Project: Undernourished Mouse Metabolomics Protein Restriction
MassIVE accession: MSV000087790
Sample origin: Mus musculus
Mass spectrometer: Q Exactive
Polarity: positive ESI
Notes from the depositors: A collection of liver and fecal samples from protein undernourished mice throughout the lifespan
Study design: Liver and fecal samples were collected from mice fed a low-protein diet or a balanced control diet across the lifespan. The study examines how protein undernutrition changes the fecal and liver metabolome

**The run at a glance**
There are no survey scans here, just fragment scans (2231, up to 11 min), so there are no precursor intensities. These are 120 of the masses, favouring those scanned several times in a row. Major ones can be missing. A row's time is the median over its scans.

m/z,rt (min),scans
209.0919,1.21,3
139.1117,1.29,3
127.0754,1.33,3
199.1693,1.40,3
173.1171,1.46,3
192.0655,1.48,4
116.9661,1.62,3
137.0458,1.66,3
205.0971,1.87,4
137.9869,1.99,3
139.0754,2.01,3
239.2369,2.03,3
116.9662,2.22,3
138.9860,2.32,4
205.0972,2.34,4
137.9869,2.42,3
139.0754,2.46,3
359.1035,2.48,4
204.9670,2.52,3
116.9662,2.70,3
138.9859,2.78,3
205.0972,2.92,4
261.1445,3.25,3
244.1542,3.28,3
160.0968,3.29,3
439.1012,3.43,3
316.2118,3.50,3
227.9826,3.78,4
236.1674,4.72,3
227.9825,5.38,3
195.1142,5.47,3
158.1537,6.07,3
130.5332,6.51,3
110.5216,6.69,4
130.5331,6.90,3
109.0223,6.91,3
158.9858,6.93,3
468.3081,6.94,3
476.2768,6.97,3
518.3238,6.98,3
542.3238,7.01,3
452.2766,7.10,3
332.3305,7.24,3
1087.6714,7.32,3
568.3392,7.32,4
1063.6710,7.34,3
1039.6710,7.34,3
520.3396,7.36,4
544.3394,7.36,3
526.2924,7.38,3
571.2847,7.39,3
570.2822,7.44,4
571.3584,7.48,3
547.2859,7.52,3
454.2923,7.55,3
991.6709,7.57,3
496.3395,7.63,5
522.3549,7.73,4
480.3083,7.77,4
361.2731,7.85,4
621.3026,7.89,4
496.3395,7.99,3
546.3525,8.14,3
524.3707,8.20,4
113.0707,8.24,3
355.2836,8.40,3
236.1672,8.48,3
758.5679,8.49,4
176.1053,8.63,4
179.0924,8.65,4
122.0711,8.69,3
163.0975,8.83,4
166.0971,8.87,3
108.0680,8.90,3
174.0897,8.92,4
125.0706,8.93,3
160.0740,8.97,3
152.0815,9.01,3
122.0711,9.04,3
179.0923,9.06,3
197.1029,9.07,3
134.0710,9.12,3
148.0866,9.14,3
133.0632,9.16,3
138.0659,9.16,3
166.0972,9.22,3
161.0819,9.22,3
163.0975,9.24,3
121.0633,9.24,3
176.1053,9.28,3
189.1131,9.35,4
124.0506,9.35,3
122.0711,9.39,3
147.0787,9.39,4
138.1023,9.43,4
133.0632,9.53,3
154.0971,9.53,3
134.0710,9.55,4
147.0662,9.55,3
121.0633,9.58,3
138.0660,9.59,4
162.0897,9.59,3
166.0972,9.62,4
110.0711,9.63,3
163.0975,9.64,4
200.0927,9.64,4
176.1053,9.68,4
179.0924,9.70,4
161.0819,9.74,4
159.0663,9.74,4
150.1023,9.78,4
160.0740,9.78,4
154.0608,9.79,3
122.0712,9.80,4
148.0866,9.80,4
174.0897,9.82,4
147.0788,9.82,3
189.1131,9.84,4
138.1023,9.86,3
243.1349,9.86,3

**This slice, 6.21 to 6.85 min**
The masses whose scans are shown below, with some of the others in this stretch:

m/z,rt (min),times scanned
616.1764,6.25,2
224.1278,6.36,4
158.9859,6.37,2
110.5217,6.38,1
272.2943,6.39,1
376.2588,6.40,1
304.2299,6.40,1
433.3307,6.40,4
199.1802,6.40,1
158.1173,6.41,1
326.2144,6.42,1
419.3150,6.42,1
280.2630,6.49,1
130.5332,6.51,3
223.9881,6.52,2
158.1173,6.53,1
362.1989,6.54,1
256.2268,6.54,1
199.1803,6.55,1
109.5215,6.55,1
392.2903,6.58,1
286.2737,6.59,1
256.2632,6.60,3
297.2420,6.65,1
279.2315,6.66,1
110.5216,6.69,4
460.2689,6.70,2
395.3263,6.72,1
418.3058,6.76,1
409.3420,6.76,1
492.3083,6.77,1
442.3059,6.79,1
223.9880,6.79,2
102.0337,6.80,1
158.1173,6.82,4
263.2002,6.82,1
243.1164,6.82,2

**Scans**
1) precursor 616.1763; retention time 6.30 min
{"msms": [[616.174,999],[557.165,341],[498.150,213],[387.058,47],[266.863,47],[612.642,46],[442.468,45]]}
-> Ranked ion formulas (unconfirmed): C28H30N3O13+, score 0.12.

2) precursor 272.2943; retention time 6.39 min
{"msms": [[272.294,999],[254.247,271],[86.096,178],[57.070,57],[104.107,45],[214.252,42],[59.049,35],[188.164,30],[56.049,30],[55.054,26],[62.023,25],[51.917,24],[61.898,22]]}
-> Best ion formula, uncertain: C17H38NO+.

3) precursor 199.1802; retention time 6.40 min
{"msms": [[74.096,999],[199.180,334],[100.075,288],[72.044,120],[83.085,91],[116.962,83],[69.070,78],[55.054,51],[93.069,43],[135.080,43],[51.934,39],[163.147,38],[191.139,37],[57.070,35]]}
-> Likely formula C11H22N2O ([M+H]+, ion C11H23N2O+).
Chance of each structure for C11H22N2O [M+H]+:
3-cyclohexyl-1,1-diethylurea, CCN(CC)C(=O)NC1CCCCC1 0.20
other 0.80

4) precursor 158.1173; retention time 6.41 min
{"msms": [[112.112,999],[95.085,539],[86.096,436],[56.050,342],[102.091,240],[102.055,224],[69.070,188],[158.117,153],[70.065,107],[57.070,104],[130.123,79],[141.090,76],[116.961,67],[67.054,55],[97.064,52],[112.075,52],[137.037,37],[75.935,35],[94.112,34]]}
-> The ion is C8H16NO2+.
Chance of each structure for C8H15NO2 [M+H]+:
2-aminooct-4-enoic acid, CCCC=CCC(N)C(=O)O 0.12
2-amino-6-methylhept-5-enoic acid, CC(C)=CCCC(N)C(=O)O 0.03
other 0.85

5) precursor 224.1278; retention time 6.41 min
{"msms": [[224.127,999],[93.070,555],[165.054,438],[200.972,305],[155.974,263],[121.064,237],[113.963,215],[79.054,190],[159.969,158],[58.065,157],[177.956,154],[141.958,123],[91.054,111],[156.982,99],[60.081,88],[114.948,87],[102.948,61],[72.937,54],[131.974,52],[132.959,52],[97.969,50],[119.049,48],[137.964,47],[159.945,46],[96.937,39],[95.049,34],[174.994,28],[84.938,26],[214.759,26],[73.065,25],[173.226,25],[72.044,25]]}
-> The ion is C12H18NO3+.

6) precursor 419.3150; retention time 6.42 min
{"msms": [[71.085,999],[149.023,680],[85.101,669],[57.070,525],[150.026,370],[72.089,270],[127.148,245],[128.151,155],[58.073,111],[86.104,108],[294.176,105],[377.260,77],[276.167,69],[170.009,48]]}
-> Likely formula C26H42O4 ([M+H]+, ion C26H43O4+).

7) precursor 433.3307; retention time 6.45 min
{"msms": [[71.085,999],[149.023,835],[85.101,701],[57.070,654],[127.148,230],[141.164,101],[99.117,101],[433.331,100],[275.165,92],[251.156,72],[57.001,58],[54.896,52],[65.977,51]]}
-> The ion is C27H45O4+.

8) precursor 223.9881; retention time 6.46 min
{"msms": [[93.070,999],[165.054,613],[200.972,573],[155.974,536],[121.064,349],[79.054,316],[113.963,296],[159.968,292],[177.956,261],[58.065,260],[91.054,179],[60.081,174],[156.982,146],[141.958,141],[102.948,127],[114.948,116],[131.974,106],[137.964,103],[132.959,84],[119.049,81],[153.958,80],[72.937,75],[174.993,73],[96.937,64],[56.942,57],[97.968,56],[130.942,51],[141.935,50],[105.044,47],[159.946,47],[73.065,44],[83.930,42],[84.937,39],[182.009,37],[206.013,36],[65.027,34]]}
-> Likely inorganic or metal-containing ion.

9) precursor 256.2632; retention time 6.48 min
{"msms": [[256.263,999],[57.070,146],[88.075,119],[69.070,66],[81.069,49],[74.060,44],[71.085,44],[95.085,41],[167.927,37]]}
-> Level 3: C16H33NO | [M+H]+ | Palmitamide or isomer | CCCCCCCCCCCCCCCC(N)=O In shorthand, FA 16:0 amide. The spectrum does not place double bonds or branches.

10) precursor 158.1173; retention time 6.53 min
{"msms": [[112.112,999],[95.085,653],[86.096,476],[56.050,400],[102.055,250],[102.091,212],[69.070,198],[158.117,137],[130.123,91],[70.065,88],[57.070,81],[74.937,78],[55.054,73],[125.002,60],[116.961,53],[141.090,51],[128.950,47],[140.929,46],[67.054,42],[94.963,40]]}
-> The ion is C8H16NO2+.
Chance of each structure for C8H15NO2 [M+H]+:
2-aminooct-4-enoic acid, CCCC=CCC(N)C(=O)O 0.13
2-amino-6-methylhept-5-enoic acid, CC(C)=CCCC(N)C(=O)O 0.03
other 0.84

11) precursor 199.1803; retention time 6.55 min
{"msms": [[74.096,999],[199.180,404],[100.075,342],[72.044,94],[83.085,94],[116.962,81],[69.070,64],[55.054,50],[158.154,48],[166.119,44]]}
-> Likely formula C11H22N2O ([M+H]+, ion C11H23N2O+).
Chance of each structure for C11H22N2O [M+H]+:
3-cyclohexyl-1,1-diethylurea, CCN(CC)C(=O)NC1CCCCC1 0.20
other 0.80

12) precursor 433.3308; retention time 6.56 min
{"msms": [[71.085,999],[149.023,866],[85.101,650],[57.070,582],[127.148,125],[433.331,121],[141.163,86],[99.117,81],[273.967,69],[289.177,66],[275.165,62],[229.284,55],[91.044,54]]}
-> The ion is C27H45O4+.

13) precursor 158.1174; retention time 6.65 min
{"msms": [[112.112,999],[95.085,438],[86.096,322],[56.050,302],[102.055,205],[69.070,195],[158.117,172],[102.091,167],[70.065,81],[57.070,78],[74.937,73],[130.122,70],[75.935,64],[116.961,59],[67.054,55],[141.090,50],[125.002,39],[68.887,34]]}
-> The ion is C8H16NO2+.
Chance of each structure for C8H15NO2 [M+H]+:
2-aminooct-4-enoic acid, CCCC=CCC(N)C(=O)O 0.12
2-amino-6-methylhept-5-enoic acid, CC(C)=CCCC(N)C(=O)O 0.03
other 0.85

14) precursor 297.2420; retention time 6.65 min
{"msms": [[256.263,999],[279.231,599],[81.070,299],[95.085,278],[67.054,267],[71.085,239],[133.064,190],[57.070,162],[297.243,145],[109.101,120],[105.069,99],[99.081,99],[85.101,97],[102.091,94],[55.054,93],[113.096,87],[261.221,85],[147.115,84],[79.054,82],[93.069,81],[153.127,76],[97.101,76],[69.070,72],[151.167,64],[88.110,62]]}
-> Neutral losses: H2O to 279.231. The ion is C18H33O3+.

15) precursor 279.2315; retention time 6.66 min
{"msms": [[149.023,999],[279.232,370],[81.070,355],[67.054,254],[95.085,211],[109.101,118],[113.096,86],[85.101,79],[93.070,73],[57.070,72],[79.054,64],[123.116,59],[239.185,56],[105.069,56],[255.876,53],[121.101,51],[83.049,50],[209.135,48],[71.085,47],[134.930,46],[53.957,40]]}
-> The ion is C18H31O2+.

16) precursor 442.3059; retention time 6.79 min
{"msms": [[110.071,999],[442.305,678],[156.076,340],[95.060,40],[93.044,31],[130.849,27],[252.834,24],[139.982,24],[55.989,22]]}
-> Tentatively the lipid FA 20:4 amide of histidine (C26H39N3O3, [M+H]+).

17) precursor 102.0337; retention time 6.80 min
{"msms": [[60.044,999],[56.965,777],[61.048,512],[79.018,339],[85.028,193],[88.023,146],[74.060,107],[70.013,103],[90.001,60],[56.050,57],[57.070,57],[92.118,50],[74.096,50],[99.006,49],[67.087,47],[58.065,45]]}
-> Unknown.

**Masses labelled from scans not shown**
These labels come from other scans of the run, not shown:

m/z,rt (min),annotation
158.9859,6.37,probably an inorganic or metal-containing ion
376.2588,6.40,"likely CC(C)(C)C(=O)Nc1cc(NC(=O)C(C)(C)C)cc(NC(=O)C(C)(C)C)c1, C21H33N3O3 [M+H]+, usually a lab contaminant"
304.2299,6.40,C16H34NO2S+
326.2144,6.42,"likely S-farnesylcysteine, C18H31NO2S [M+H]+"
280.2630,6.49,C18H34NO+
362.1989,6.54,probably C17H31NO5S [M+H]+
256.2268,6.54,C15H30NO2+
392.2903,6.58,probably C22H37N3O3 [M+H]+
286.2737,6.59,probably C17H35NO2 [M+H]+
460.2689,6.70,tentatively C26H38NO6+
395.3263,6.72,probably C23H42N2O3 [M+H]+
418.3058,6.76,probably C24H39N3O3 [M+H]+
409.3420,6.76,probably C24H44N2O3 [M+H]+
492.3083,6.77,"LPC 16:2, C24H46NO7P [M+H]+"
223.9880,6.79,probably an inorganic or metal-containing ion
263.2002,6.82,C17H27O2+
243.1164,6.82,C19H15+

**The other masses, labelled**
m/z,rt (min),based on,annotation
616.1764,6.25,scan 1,unassigned
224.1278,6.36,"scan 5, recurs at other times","C12H18NO3+ (perhaps background, or a peak's tail)"
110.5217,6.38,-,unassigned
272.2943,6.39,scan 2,tentatively C17H38NO+
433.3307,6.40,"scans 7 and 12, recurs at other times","C27H45O4+ (perhaps background, or a peak's tail)"
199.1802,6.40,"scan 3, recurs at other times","probably C11H22N2O [M+H]+ (perhaps background, or a peak's tail)"
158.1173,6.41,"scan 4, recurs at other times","C8H16NO2+ (perhaps background, or a peak's tail)"
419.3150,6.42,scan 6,probably C26H42O4 [M+H]+
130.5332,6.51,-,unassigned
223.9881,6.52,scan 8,probably an inorganic or metal-containing ion
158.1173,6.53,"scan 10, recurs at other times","C8H16NO2+ (perhaps background, or a peak's tail)"
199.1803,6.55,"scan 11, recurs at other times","probably C11H22N2O [M+H]+ (perhaps background, or a peak's tail)"
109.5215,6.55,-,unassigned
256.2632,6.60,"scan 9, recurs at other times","tentatively Palmitamide or an isomer, C16H33NO [M+H]+, usually a lab contaminant (perhaps background, or a peak's tail)"
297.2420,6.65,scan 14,C18H33O3+
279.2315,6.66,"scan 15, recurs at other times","probably C18H31O2+ (perhaps background, or a peak's tail)"
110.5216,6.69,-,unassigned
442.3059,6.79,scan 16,"tentatively FA 20:4 amide of histidine, C26H39N3O3 [M+H]+"
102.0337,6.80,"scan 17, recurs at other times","unassigned (perhaps background, or a peak's tail)"
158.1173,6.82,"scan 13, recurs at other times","C8H16NO2+ (perhaps background, or a peak's tail)"